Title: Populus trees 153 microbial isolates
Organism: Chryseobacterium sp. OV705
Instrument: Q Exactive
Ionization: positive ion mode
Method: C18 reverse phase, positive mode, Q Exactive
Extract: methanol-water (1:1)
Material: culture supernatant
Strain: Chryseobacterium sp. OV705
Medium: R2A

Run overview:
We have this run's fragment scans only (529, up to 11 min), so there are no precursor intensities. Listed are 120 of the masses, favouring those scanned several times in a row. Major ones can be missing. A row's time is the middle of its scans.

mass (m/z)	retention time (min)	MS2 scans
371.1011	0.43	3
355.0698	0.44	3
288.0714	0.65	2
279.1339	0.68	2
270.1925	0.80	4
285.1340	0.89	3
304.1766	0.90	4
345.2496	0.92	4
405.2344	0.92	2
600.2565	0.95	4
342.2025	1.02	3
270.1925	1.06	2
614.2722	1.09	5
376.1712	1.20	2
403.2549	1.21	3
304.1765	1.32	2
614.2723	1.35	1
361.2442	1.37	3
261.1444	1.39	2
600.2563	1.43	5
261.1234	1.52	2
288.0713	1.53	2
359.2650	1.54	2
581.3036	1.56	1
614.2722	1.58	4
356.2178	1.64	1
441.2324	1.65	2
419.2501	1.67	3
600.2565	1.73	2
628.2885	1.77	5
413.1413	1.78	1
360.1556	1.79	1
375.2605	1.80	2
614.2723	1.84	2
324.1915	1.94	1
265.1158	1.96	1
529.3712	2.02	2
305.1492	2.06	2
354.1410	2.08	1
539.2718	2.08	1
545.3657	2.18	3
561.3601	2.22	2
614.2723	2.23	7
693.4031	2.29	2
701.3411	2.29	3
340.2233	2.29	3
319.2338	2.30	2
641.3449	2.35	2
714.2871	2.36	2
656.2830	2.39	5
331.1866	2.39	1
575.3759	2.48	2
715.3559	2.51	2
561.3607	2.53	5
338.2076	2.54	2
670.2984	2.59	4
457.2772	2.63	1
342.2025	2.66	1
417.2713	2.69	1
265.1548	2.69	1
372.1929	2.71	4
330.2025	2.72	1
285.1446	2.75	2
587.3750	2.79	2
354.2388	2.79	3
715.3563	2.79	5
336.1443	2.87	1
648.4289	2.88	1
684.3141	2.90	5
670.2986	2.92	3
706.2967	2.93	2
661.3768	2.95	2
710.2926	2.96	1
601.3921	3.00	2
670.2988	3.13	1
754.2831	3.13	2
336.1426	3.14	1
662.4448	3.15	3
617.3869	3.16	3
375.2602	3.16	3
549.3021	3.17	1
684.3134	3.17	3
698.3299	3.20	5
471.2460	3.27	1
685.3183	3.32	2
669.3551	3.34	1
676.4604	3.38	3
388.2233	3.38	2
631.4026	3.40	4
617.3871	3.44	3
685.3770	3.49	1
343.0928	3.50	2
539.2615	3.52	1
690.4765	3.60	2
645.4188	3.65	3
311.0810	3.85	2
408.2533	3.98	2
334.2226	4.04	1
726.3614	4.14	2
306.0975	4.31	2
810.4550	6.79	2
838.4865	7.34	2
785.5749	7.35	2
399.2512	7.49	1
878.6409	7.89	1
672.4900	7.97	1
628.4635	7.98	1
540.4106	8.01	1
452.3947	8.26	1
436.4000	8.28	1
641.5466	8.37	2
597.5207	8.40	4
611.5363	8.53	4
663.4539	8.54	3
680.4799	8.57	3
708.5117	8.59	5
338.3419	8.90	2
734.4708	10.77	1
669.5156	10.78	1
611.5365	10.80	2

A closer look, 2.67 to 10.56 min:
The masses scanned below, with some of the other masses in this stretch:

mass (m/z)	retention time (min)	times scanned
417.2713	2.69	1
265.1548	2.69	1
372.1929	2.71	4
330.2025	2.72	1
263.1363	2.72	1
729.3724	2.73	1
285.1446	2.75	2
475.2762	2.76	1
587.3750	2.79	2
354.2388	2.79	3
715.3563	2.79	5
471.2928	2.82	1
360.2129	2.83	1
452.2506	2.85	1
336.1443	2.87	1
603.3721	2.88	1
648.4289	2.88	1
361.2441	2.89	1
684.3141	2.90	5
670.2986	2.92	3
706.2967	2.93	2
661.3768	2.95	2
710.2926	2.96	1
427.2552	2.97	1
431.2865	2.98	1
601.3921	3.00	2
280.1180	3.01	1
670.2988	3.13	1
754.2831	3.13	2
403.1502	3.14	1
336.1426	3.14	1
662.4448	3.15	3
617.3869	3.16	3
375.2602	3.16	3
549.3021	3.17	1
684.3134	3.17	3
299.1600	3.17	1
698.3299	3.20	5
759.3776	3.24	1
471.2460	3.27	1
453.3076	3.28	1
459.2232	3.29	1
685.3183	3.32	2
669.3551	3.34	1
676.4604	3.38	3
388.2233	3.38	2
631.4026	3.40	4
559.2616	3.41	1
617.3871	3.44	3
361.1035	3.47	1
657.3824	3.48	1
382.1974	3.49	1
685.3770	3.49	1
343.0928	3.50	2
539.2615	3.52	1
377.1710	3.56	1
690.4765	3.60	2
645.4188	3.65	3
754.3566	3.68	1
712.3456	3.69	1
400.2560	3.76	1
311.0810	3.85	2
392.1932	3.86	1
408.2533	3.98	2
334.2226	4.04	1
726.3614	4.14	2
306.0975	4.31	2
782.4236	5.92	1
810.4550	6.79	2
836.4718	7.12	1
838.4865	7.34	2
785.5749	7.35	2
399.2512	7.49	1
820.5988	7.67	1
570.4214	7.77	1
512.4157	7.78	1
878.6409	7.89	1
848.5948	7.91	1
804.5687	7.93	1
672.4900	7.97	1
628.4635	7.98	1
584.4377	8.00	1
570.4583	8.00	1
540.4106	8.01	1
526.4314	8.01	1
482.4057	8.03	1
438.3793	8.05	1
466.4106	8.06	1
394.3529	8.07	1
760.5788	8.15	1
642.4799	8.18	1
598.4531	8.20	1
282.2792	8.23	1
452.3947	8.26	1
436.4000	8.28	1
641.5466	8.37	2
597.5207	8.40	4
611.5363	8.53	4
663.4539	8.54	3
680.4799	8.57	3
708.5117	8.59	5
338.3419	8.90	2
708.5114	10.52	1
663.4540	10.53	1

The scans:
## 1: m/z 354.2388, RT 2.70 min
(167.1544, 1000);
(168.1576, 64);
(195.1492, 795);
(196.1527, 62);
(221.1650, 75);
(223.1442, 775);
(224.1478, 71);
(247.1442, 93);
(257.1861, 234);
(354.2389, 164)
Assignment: Likely formula C18H31N3O4 ([M+H]+, ion C18H32N3O4+). (p = 0.92). Class: Carboxylic acids and derivatives.
Annotated peaks: 354.2389: C18H32N3O4+ precursor | 257.1861: C13H25N2O3+ (C5H7NO lost) | 223.1442: C12H19N2O2+ | 221.1650: C13H21N2O+ | 195.1492: C11H19N2O+ | 167.1544: C10H19N2+

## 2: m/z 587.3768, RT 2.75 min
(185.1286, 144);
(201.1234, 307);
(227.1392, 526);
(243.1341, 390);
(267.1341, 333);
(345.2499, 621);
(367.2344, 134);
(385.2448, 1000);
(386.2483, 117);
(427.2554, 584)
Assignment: [M+H]+ of C27H50N6O8; probably CC(=O)NCCCCCNC(=O)CCC(=O)NCCCCCN(O)C(=O)CCC(=O)NCCCCCN(O)C(C)=O or a near isomer. (p = 0.86). Class: Fatty Acyls.
Ranked candidates for C27H50N6O8 [M+H]+: CC(=O)NCCCCCNC(=O)CCC(=O)NCCCCCN(O)C(=O)CCC(=O)NCCCCCN(O)C(C)=O (15%) | CC(=O)NCCCCCNC(=O)CCC(=O)N(O)CCCCCNC(=O)CCC(=O)N(O)CCCCCNC(C)=O (7%) | none of these (78%)
Annotated peaks: 427.2554: C20H35N4O6+ | 385.2448: C18H33N4O5+ | 345.2499: C16H33N4O4+ | 267.1341: C13H19N2O4+ | 243.1341: C11H19N2O4+ | 227.1392: C11H19N2O3+ | 201.1234: C9H17N2O3+ | 185.1286: C9H17N2O2+

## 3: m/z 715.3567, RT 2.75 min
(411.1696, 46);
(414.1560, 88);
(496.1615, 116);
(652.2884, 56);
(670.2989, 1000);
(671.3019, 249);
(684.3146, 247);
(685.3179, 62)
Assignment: Precursor loses CH5N to 684.3146, C2H7N to 670.2989.

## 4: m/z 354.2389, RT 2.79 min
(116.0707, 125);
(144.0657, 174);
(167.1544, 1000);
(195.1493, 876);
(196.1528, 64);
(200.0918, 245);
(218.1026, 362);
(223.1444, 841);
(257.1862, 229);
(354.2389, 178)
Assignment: Likely formula C18H31N3O4 ([M+H]+, ion C18H32N3O4+). (p = 0.72).
Annotated peaks: 354.2389: C18H32N3O4+ precursor | 257.1862: C13H25N2O3+ (C5H7NO lost) | 223.1444: C12H19N2O2+ | 200.0918: C9H14NO4+ | 195.1493: C11H19N2O+ | 167.1544: C10H19N2+ | 144.0657: C6H10NO3+ | 116.0707: C5H10NO2+

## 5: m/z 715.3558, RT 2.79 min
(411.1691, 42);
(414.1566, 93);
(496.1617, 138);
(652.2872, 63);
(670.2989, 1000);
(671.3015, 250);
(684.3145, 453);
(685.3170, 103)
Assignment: Precursor loses CH5N to 684.3145, C2H7N to 670.2989.

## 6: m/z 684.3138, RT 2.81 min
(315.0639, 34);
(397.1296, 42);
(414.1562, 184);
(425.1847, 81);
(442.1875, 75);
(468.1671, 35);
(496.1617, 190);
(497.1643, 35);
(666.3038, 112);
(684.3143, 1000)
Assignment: Precursor loses H2O to 666.3038. Ranked ion formulas (unconfirmed): C38H47NNaO9+, score 0.29; C35H46N3O11+, score 0.09.

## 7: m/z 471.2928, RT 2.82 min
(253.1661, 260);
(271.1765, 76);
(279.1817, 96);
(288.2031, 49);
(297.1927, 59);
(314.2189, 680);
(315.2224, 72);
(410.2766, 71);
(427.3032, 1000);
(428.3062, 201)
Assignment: Precursor loses CO2 to 427.3032.

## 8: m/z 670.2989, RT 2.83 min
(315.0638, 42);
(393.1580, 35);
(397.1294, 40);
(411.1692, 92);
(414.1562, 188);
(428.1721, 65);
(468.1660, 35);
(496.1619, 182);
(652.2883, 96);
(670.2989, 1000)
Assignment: Precursor loses H2O to 652.2883.

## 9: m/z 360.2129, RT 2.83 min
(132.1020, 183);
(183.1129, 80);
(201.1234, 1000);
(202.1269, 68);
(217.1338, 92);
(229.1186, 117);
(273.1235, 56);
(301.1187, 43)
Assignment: Likely formula C16H29N3O6 ([M+H]+, ion C16H30N3O6+). (p = 0.99).
Annotated peaks: 229.1186: C10H17N2O4+ | 217.1338: C13H17N2O+ | 201.1234: C9H17N2O3+ | 183.1129: C9H15N2O2+ | 132.1020: C6H14NO2+

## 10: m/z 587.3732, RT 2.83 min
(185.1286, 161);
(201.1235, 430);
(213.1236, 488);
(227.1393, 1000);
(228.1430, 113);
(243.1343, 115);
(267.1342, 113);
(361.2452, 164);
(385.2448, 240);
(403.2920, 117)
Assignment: Tentatively CC(=O)NCCCCCNC(=O)CCC(=O)N(O)CCCCCNC(=O)CCC(=O)N(O)CCCCCNC(C)=O (C27H50N6O8, [M+H]+). (p = 0.55). Class: Fatty Acyls.
Ranked candidates for C27H50N6O8 [M+H]+: CC(=O)NCCCCCNC(=O)CCC(=O)N(O)CCCCCNC(=O)CCC(=O)N(O)CCCCCNC(C)=O (55%) | CC(=O)NCCCCCNC(=O)CCC(=O)NCCCCCN(O)C(=O)CCC(=O)NCCCCCN(O)C(C)=O (12%) | none of these (33%)
Annotated peaks: 403.2920: C19H39N4O5+ | 385.2448: C18H33N4O5+ | 361.2452: C16H33N4O5+ | 267.1342: C13H19N2O4+ | 243.1343: C11H19N2O4+ | 227.1393: C11H19N2O3+ | 213.1236: C10H17N2O3+ | 201.1235: C9H17N2O3+ | 185.1286: C9H17N2O2+

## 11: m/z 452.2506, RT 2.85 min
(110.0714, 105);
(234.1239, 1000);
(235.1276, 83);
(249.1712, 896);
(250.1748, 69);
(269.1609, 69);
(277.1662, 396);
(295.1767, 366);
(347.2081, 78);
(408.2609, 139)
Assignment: Ion formula probably C21H34N5O6+. (p = 0.60).
Annotated peaks: 408.2609: C20H34N5O4+ (CO2 lost) | 347.2081: C18H27N4O3+ | 295.1767: C14H23N4O3+ | 277.1662: C14H21N4O2+ | 269.1609: C12H21N4O3+ | 249.1712: C13H21N4O+ | 234.1239: C12H16N3O2+ | 110.0714: C5H8N3+

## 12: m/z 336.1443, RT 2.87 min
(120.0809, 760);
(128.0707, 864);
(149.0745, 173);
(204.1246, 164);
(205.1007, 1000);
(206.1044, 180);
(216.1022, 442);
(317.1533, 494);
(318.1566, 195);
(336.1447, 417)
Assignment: Ion formula probably C17H22NO6+. A better scan would help confirm this. (p = 0.89).
Annotated peaks: 336.1447: C17H22NO6+ precursor | 216.1022: C13H14NO2+ | 205.1007: C16H13+ | 128.0707: C6H10NO2+ | 120.0809: C8H10N+

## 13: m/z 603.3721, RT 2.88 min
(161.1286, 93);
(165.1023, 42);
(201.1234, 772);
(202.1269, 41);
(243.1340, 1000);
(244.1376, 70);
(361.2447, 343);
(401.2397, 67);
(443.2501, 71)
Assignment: [M+H]+ of C27H50N6O9; probably CC(=O)NCCCCCN(O)C(=O)CCC(=O)NCCCCCN(O)C(=O)CCC(=O)NCCCCCN(O)C(C)=O or a near isomer. (p = 0.73). Class: Fatty Acyls.
Ranked candidates for C27H50N6O9 [M+H]+: CC(=O)NCCCCCN(O)C(=O)CCC(=O)NCCCCCN(O)C(=O)CCC(=O)NCCCCCN(O)C(C)=O (19%) | none of these (81%)
Annotated peaks: 443.2501: C20H35N4O7+ | 401.2397: C18H33N4O6+ | 361.2447: C16H33N4O5+ | 243.1340: C11H19N2O4+ | 201.1234: C9H17N2O3+ | 165.1023: C9H13N2O+ | 161.1286: C7H17N2O2+

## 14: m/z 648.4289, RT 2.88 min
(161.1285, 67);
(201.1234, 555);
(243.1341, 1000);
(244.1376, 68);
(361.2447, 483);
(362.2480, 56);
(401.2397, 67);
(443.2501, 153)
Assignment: Tentatively CC(=O)N(O)CCCCCNC(=O)CCC(=O)N(O)CCCCCNC(=O)CCC(=O)N(O)CCCCCNC(=O)C(C)C (C29H54N6O9, [M+NH4]+). (p = 0.52). Class: Fatty Acyls.
Ranked candidates for C29H54N6O9 [M+NH4]+: CC(=O)N(O)CCCCCNC(=O)CCC(=O)N(O)CCCCCNC(=O)CCC(=O)N(O)CCCCCNC(=O)C(C)C (52%) | CCCC(=O)NCCCCCN(O)C(=O)CCC(=O)NCCCCCN(O)C(=O)CCC(=O)NCCCCCN(O)C(C)=O (15%) | none of these (33%)
Annotated peaks: 443.2501: C20H35N4O7+ | 401.2397: C18H33N4O6+ | 361.2447: C16H33N4O5+ | 243.1341: C11H19N2O4+ | 201.1234: C9H17N2O3+ | 161.1285: C7H17N2O2+

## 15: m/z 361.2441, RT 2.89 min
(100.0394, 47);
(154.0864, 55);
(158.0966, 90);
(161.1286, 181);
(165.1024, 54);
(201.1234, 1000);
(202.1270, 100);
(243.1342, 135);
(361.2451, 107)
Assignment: Likely CC(=O)N(O)CCCCCNC(=O)CCC(=O)N(O)CCCCCN (C16H32N4O5, [M+H]+). (p = 0.73).
Ranked candidates for C16H32N4O5 [M+H]+: CC(=O)N(O)CCCCCNC(=O)CCC(=O)N(O)CCCCCN (73%) | none of these (27%)
Annotated peaks: 361.2451: C16H33N4O5+ precursor | 243.1342: C11H19N2O4+ (piece *C(=O)CCC(=O)NCCCCCN(O)C(C)=O) | 201.1234: C9H17N2O3+ | 165.1024: C9H13N2O+ | 161.1286: C7H17N2O2+ | 158.0966: C11H12N+ | 154.0864: C8H12NO2+ | 100.0394: C4H6NO2+

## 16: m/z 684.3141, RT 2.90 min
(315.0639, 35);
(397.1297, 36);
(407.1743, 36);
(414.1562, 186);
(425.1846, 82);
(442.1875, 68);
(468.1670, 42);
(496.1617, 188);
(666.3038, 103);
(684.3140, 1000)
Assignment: Precursor loses H2O to 666.3038. Ranked ion formulas (unconfirmed): C35H46N3O11+, score 0.08.

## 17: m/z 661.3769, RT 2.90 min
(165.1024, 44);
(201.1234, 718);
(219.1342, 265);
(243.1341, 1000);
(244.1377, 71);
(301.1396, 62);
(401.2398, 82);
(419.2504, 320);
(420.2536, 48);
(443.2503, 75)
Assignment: Tentatively N-Succinyldesferrioxamine B, CC(=O)N(O)CCCCCNC(=O)CCC(=O)N(O)CCCCCNC(=O)CCC(=O)N(O)CCCCCNC(=O)CCC(=O)O (C29H52N6O11, [M+H]+). (p = 0.52).
Ranked candidates for C29H52N6O11 [M+H]+: N-Succinyldesferrioxamine B, CC(=O)N(O)CCCCCNC(=O)CCC(=O)N(O)CCCCCNC(=O)CCC(=O)N(O)CCCCCNC(=O)CCC(=O)O (52%) | none of these (48%)
Annotated peaks: 419.2504: C18H35N4O7+ | 301.1396: C13H21N2O6+ | 243.1341: C11H19N2O4+ | 219.1342: C9H19N2O4+ | 201.1234: C9H17N2O3+ | 165.1024: C9H13N2O+

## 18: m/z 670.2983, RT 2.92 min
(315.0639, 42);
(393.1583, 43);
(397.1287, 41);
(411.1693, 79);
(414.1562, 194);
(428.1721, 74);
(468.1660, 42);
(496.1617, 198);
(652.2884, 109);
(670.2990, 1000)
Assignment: Precursor loses H2O to 652.2884. Ranked ion formulas (unconfirmed): C37H45NNaO9+, score 0.21.

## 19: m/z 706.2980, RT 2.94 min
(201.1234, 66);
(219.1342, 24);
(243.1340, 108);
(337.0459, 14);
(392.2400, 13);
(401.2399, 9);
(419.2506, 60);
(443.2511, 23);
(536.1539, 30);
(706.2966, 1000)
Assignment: Unknown.

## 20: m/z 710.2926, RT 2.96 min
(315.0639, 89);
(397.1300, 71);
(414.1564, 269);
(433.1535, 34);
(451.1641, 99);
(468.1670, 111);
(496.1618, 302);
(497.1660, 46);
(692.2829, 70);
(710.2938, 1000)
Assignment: Precursor loses H2O to 692.2829. Ranked ion formulas (unconfirmed): C36H44N3O12+, score 0.35.

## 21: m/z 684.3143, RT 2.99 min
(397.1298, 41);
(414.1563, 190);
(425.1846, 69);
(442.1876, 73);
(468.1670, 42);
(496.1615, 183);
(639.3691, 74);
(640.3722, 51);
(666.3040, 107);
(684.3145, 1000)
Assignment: Precursor loses H2O to 666.3040.

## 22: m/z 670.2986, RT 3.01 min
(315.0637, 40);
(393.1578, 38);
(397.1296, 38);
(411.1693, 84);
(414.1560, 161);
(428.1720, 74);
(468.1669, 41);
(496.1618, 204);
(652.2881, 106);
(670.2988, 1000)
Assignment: Precursor loses H2O to 652.2881.

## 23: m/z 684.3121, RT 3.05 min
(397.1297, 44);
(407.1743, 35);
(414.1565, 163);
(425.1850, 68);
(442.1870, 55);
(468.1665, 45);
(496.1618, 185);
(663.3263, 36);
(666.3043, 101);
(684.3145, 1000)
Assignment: Ranked ion formulas (unconfirmed): C35H46N3O11+, score 0.20.

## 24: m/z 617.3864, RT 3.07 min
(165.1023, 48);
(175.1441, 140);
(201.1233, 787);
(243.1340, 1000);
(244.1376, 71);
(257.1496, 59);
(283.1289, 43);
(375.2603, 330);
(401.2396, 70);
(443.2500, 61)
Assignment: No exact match. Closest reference: deferoxamine, CC(=O)N(O)CCCCCNC(=O)CCC(=O)N(O)CCCCCNC(=O)CCC(=O)N(O)CCCCCN ([M+H]+ 561.3606), shifted by +56.0262 (+C3H4O). Likely C28H52N6O9, observed as [M+H]+. The link is tentative.
Annotated peaks: 443.2500: C20H35N4O7+ | 401.2396: C18H33N4O6+ | 375.2603: C17H35N4O5+ | 283.1289: C13H19N2O5+ | 257.1496: C12H21N2O4+ | 243.1340: C11H19N2O4+ | 201.1233: C9H17N2O3+ | 175.1441: C8H19N2O2+ | 165.1023: C9H13N2O+

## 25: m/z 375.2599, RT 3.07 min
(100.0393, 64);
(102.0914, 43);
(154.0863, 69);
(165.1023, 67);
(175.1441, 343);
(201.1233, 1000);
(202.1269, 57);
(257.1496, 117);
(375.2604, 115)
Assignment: Likely formula C17H34N4O5 ([M+H]+, ion C17H35N4O5+). (p = 0.98).
Ranked candidates for C17H34N4O5 [M+H]+: CCC(=O)N(O)CCCCCNC(=O)CCC(=O)N(O)CCCCCN (in silico) (19%) | none of these (81%)
Annotated peaks: 375.2604: C17H35N4O5+ precursor | 257.1496: C12H21N2O4+ | 201.1233: C9H17N2O3+ | 175.1441: C8H19N2O2+ | 165.1023: C9H13N2O+ | 154.0863: C8H12NO2+ | 102.0914: C5H12NO+ | 100.0393: C4H6NO2+

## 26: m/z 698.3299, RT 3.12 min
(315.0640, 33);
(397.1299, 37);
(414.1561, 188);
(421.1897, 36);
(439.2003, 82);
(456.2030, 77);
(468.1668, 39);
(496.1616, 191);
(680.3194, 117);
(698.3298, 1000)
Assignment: Precursor loses H2O to 680.3194. Ranked ion formulas (unconfirmed): C39H49NNaO9+, score 0.18.

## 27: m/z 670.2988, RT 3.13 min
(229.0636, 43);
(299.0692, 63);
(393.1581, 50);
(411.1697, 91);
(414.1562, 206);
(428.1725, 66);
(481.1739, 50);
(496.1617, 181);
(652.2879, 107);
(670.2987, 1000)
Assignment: Precursor loses H2O to 652.2879.

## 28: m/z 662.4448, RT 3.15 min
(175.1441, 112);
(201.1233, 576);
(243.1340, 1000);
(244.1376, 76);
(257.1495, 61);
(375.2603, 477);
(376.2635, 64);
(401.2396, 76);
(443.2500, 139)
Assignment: Likely formula C30H56N6O9 ([M+NH4]+, ion C30H60N7O9+). (p = 0.73).
Ranked candidates for C30H56N6O9 [M+NH4]+: CC(=O)N(O)CCCCCNC(=O)CCC(=O)N(O)CCCCCNC(=O)CCC(=O)N(O)CCCCCNC(=O)CC(C)C (13%) | CCCC(=O)N(O)CCCCCNC(=O)CCC(=O)N(O)CCCCCNC(=O)CCC(=O)N(O)CCCCCNC(=O)CC (in silico) (6%) | CCCCC(=O)NCCCCCN(O)C(=O)CCC(=O)NCCCCCN(O)C(=O)CCC(=O)NCCCCCN(O)C(C)=O (3%) | none of these (78%)
Annotated peaks: 443.2500: C20H35N4O7+ | 401.2396: C18H33N4O6+ | 375.2603: C17H35N4O5+ | 257.1495: C12H21N2O4+ | 243.1340: C11H19N2O4+ | 201.1233: C9H17N2O3+ | 175.1441: C8H19N2O2+

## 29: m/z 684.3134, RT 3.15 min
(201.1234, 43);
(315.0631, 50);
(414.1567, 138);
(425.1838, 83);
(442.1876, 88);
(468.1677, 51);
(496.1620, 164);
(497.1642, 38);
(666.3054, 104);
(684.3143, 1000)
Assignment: Ranked ion formulas (unconfirmed): C35H46N3O11+, score 0.44.

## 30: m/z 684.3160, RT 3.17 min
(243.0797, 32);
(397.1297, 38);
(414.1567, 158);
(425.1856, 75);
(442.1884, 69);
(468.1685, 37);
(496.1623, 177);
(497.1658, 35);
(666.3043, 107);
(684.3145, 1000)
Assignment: Precursor loses H2O to 666.3043. Ranked ion formulas (unconfirmed): C32H50N3O11S+, score 0.21.

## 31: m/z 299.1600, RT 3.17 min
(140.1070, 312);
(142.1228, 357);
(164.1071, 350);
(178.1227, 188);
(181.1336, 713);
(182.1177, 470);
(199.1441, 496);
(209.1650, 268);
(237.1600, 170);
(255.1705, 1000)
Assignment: Composition C14H23N2O5+; not identified further. (p = 0.97).
Annotated peaks: 255.1705: C13H23N2O3+ (CO2 lost) | 237.1600: C13H21N2O2+ (CH2O3 lost) | 209.1650: C12H21N2O+ (C2H2O4 lost) | 199.1441: C10H19N2O2+ | 182.1177: C10H16NO2+ | 181.1336: C10H17N2O+ | 178.1227: C11H16NO+ | 164.1071: C10H14NO+ | 142.1228: C8H16NO+ | 140.1070: C8H14NO+

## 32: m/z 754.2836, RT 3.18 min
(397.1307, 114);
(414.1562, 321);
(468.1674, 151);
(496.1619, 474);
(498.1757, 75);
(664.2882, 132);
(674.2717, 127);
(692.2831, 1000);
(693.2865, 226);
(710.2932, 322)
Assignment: Precursor loses CO2 to 710.2932. Ranked ion formulas (unconfirmed): C38H48N3O9S2+, score 0.34.

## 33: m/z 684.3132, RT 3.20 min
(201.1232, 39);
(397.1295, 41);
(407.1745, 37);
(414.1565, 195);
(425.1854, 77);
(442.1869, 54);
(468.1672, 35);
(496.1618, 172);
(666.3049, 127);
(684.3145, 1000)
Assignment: Ranked ion formulas (unconfirmed): C35H46N3O11+, score 0.44.

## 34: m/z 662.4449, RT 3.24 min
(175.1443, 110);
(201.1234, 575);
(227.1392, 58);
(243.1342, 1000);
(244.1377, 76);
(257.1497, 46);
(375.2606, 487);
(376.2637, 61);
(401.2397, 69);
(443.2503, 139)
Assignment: Likely formula C30H56N6O9 ([M+NH4]+, ion C30H60N7O9+). (p = 0.73).
Ranked candidates for C30H56N6O9 [M+NH4]+: CC(=O)N(O)CCCCCNC(=O)CCC(=O)N(O)CCCCCNC(=O)CCC(=O)N(O)CCCCCNC(=O)CC(C)C (13%) | CCCC(=O)N(O)CCCCCNC(=O)CCC(=O)N(O)CCCCCNC(=O)CCC(=O)N(O)CCCCCNC(=O)CC (in silico) (6%) | CCCCC(=O)NCCCCCN(O)C(=O)CCC(=O)NCCCCCN(O)C(=O)CCC(=O)NCCCCCN(O)C(C)=O (3%) | none of these (78%)
Annotated peaks: 443.2503: C20H35N4O7+ | 401.2397: C18H33N4O6+ | 375.2606: C17H35N4O5+ | 257.1497: C12H21N2O4+ | 243.1342: C11H19N2O4+ | 227.1392: C11H19N2O3+ | 201.1234: C9H17N2O3+ | 175.1443: C8H19N2O2+

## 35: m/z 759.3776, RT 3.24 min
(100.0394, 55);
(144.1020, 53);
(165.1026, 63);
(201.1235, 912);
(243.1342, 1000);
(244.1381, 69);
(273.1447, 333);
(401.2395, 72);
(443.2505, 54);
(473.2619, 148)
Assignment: Ion formula probably C32H64KO17+. This ion alone may not settle the call.

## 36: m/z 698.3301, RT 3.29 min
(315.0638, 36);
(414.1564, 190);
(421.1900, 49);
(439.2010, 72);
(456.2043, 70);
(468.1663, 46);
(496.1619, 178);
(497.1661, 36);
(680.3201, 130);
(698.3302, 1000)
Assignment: Precursor loses H2O to 680.3201.

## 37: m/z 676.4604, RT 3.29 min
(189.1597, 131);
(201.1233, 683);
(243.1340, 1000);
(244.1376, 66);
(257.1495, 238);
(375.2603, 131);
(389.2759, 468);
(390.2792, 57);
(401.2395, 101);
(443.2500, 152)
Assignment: Likely formula C31H58N6O9 ([M+NH4]+, ion C31H62N7O9+). (p = 0.80).
Ranked candidates for C31H58N6O9 [M+NH4]+: CCCC(=O)N(O)CCCCCNC(=O)CCC(=O)N(O)CCCCCNC(=O)CCC(=O)N(O)CCCCCNC(=O)C(C)C (in silico) (15%) | CCCCCC(=O)NCCCCCN(O)C(=O)CCC(=O)NCCCCCN(O)C(=O)CCC(=O)NCCCCCN(O)C(C)=O (4%) | CCCC(=O)NCCCCCN(O)C(=O)CCC(=O)NCCCCCN(O)C(=O)CCC(=O)NCCCCCN(O)C(=O)CCC (in silico) (4%) | none of these (77%)
Annotated peaks: 443.2500: C20H35N4O7+ | 401.2395: C18H33N4O6+ | 389.2759: C18H37N4O5+ | 375.2603: C17H35N4O5+ | 257.1495: C12H21N2O4+ | 243.1340: C11H19N2O4+ | 201.1233: C9H17N2O3+ | 189.1597: C9H21N2O2+

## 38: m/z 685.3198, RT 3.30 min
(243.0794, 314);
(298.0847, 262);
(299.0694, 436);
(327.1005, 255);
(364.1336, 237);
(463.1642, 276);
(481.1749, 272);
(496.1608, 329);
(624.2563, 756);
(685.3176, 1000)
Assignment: Unassigned.

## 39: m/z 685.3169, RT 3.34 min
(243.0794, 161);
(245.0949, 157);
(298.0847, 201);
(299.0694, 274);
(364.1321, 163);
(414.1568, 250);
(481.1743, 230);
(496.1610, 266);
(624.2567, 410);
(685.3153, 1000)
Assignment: C32H40F3N10O4+ fits the precursor's mass; [M+H]+ of C32H39F3N10O4. Structure not assigned.
Annotated peaks: 685.3153: C32H40F3N10O4+ precursor | 624.2567: C31H33F3N7O4+ (CH7N3 lost) | 245.0949: C11H10FN6+

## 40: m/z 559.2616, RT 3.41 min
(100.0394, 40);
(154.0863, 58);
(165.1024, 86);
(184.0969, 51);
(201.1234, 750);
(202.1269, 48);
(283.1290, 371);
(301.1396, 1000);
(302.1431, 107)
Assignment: Low-mass fragments fit 165.1024 C9H13N2O+, 154.0863 C8H12NO2+. Ranked ion formulas (unconfirmed): C24H39N4O11+, score 0.35.

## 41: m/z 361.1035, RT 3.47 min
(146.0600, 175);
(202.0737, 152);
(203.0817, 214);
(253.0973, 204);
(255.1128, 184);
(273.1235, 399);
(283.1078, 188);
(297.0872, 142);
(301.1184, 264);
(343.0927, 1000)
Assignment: Composition C17H17N2O7+; not identified further. (p = 0.97).
Annotated peaks: 343.0927: C17H15N2O6+ (H2O lost) | 297.0872: C16H13N2O4+ (CH2O2 + H2O lost) | 283.1078: C16H15N2O3+ (CH2O4 lost) | 273.1235: C15H17N2O3+ (C2O4 lost) | 255.1128: C15H15N2O2+ | 253.0973: C15H13N2O2+ | 203.0817: C11H11N2O2+ | 202.0737: C11H10N2O2+• | 146.0600: C9H8NO+

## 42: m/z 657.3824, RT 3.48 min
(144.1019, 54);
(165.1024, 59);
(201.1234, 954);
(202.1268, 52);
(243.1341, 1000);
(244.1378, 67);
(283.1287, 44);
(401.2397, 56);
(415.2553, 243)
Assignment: Ion formula probably C30H53N6O10+. (p = 0.76).
Annotated peaks: 283.1287: C13H19N2O5+ | 243.1341: C11H19N2O4+ | 201.1234: C9H17N2O3+ | 165.1024: C9H13N2O+ | 144.1019: C7H14NO2+

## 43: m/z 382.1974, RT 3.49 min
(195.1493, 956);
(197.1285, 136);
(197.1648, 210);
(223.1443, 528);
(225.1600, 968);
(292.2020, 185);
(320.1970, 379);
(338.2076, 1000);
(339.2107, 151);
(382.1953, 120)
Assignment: Ion formula probably C18H28N3O6+. This ion alone may not settle the call. (p = 0.73).
Annotated peaks: 382.1953: C18H28N3O6+ precursor | 338.2076: C17H28N3O4+ (CO2 lost) | 320.1970: C17H26N3O3+ (CH2O3 lost) | 292.2020: C16H26N3O2+ (C2H2O4 lost) | 225.1600: C12H21N2O2+ | 223.1443: C12H19N2O2+ | 197.1648: C11H21N2O+ | 197.1285: C10H17N2O2+ | 195.1493: C11H19N2O+

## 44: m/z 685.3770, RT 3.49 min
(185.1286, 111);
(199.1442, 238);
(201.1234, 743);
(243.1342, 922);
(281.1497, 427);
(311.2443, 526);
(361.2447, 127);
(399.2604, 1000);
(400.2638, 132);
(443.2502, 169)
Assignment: Likely formula C31H52N6O11 ([M+H]+, ion C31H53N6O11+). (p = 0.82).
Annotated peaks: 361.2447: C16H33N4O5+ | 311.2443: C16H31N4O2+ | 281.1497: C14H21N2O4+ | 243.1342: C11H19N2O4+ | 201.1234: C9H17N2O3+ | 199.1442: C10H19N2O2+ | 185.1286: C9H17N2O2+

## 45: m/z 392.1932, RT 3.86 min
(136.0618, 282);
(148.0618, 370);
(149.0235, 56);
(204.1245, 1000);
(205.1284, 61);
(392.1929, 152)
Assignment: Likely formula C18H25N5O5 ([M+H]+, ion C18H26N5O5+). (p = 0.99). Class: Purine nucleosides.
Annotated peaks: 392.1929: C18H26N5O5+ precursor | 204.1245: C10H14N5+ | 149.0235: C8H5O3+ | 148.0618: C6H6N5+ | 136.0618: C5H6N5+

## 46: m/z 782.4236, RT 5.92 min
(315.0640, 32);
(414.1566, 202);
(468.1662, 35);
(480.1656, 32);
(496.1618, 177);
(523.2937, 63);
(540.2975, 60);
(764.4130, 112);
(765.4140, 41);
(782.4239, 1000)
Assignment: Precursor loses H2O to 764.4130.

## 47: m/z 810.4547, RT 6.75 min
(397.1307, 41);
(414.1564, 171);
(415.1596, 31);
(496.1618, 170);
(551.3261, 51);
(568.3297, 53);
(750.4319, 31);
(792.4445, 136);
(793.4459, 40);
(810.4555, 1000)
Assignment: Precursor loses H2O to 792.4445, C2H4O2 to 750.4319.

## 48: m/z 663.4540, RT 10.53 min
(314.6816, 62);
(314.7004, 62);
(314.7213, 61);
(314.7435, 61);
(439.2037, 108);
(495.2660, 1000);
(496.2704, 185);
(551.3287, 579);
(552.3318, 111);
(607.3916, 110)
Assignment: Likely Tris(2,4-di-tert-butylphenyl)phosphate, CC(C)(C)c1ccc(OP(=O)(Oc2ccc(C(C)(C)C)cc2C(C)(C)C)Oc2ccc(C(C)(C)C)cc2C(C)(C)C)c(C(C)(C)C)c1 (C42H63O4P, [M+H]+). (p = 0.80). Class: Organic phosphoric acids and derivatives.
Ranked candidates for C42H63O4P [M+H]+: Tris(2,4-di-tert-butylphenyl)phosphate, CC(C)(C)c1ccc(OP(=O)(Oc2ccc(C(C)(C)C)cc2C(C)(C)C)Oc2ccc(C(C)(C)C)cc2C(C)(C)C)c(C(C)(C)C)c1 (80%) | none of these (20%)
Annotated peaks: 607.3916: C38H56O4P+ (C4H8 lost) | 551.3287: C34H48O4P+ | 495.2660: C30H40O4P+ | 439.2037: C26H32O4P+

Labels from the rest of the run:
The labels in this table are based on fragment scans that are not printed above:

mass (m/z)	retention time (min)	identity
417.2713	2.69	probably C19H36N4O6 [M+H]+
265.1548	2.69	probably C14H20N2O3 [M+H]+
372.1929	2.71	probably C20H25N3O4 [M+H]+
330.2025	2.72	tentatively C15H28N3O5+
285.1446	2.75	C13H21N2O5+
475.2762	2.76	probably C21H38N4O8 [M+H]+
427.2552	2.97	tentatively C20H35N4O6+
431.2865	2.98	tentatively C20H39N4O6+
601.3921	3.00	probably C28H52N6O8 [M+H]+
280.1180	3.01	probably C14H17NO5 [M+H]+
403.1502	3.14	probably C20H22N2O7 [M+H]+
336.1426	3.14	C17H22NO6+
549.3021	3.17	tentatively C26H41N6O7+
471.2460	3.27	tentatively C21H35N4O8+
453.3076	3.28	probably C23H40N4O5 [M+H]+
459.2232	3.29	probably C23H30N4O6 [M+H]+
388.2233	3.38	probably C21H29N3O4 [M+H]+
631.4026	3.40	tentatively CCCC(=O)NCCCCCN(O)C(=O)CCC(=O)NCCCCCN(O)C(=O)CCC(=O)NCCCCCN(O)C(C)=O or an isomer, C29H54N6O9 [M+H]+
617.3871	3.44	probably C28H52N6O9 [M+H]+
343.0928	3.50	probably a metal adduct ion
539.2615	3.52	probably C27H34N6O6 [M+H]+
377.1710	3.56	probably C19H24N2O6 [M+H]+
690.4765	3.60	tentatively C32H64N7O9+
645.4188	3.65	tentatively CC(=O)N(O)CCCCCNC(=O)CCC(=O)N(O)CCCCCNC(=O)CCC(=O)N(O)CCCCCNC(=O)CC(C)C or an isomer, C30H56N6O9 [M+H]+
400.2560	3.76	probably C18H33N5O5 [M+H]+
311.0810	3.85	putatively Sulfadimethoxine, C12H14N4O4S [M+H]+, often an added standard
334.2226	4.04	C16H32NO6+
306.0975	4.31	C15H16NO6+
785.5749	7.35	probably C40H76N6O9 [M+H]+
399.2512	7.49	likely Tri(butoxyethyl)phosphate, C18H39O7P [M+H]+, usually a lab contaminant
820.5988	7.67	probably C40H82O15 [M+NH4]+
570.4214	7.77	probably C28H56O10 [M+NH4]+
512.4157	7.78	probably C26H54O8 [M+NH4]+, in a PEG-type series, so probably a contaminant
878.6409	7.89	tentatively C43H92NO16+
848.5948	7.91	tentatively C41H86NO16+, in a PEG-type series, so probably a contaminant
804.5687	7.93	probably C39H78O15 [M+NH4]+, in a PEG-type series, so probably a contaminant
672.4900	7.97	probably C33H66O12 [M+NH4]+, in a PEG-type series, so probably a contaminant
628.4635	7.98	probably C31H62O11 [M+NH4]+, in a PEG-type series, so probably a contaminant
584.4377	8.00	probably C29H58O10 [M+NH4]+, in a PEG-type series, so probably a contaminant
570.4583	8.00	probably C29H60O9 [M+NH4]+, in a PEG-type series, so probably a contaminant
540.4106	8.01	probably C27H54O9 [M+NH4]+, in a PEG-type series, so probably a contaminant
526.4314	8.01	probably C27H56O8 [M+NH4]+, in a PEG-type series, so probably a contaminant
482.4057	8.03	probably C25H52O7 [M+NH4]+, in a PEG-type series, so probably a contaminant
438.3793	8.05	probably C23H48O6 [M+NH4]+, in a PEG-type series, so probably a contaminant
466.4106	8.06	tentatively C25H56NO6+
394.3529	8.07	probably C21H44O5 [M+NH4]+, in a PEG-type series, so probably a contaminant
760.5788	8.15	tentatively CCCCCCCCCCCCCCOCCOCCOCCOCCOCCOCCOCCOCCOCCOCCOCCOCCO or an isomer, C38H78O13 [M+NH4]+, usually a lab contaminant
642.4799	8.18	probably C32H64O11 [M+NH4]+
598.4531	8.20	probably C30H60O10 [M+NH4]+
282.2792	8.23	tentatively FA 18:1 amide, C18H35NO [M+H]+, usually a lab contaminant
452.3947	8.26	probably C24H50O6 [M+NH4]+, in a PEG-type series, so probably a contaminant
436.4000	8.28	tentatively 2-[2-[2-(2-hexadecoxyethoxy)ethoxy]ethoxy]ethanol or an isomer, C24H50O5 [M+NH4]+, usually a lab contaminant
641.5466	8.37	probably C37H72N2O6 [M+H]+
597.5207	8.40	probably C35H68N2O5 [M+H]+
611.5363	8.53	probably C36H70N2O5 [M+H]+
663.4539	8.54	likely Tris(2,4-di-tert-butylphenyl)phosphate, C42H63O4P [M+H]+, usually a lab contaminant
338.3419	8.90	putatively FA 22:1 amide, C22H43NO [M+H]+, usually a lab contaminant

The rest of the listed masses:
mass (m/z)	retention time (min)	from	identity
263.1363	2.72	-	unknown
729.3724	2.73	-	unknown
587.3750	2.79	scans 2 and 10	likely CC(=O)NCCCCCNC(=O)CCC(=O)NCCCCCN(O)C(=O)CCC(=O)NCCCCCN(O)C(C)=O or an isomer, C27H50N6O8 [M+H]+
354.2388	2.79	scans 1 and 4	probably C18H31N3O4 [M+H]+
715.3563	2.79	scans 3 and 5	unknown
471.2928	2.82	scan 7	unknown
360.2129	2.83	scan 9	probably C16H29N3O6 [M+H]+
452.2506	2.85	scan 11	tentatively C21H34N5O6+
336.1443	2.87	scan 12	tentatively C17H22NO6+
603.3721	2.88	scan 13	likely CC(=O)NCCCCCN(O)C(=O)CCC(=O)NCCCCCN(O)C(=O)CCC(=O)NCCCCCN(O)C(C)=O or an isomer, C27H50N6O9 [M+H]+
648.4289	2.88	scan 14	tentatively CC(=O)N(O)CCCCCNC(=O)CCC(=O)N(O)CCCCCNC(=O)CCC(=O)N(O)CCCCCNC(=O)C(C)C, C29H54N6O9 [M+NH4]+
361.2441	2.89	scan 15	likely CC(=O)N(O)CCCCCNC(=O)CCC(=O)N(O)CCCCCN, C16H32N4O5 [M+H]+
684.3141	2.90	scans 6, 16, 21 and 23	unknown
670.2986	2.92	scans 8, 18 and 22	unknown
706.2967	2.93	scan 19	unknown
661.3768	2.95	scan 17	tentatively N-Succinyldesferrioxamine B, C29H52N6O11 [M+H]+
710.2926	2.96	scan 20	unknown
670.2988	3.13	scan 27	unknown
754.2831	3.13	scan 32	unknown
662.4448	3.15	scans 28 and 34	probably C30H56N6O9 [M+NH4]+
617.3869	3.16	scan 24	probably C28H52N6O9 [M+H]+
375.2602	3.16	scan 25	probably C17H34N4O5 [M+H]+
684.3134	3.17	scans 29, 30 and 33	unknown
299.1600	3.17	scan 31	C14H23N2O5+
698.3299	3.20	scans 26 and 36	unknown
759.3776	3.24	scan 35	tentatively C32H64KO17+
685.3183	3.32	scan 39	probably C32H39F3N10O4 [M+H]+
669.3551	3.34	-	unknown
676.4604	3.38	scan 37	probably C31H58N6O9 [M+NH4]+
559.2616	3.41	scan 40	unknown
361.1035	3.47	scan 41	C17H17N2O7+
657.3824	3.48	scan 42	tentatively C30H53N6O10+
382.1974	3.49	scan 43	tentatively C18H28N3O6+
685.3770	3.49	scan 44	probably C31H52N6O11 [M+H]+
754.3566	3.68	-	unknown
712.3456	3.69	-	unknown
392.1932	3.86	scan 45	probably C18H25N5O5 [M+H]+
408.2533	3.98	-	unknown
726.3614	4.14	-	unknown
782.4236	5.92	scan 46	unknown
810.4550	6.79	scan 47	unknown
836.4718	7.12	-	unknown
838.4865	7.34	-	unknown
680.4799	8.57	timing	probably [M+NH4]+ of the molecule that gives 663.4539 (likely Tris(2,4-di-tert-butylphenyl)phosphate), usually a lab contaminant
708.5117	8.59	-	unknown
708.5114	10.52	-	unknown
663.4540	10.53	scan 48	likely Tris(2,4-di-tert-butylphenyl)phosphate, C42H63O4P [M+H]+, usually a lab contaminant

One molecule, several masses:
- At 8.54 min, 2 masses probably come from one molecule, likely Tris(2,4-di-tert-butylphenyl)phosphate (C42H63O4P), usually a lab contaminant: 663.4539 [M+H]+ and 680.4799 [M+NH4]+.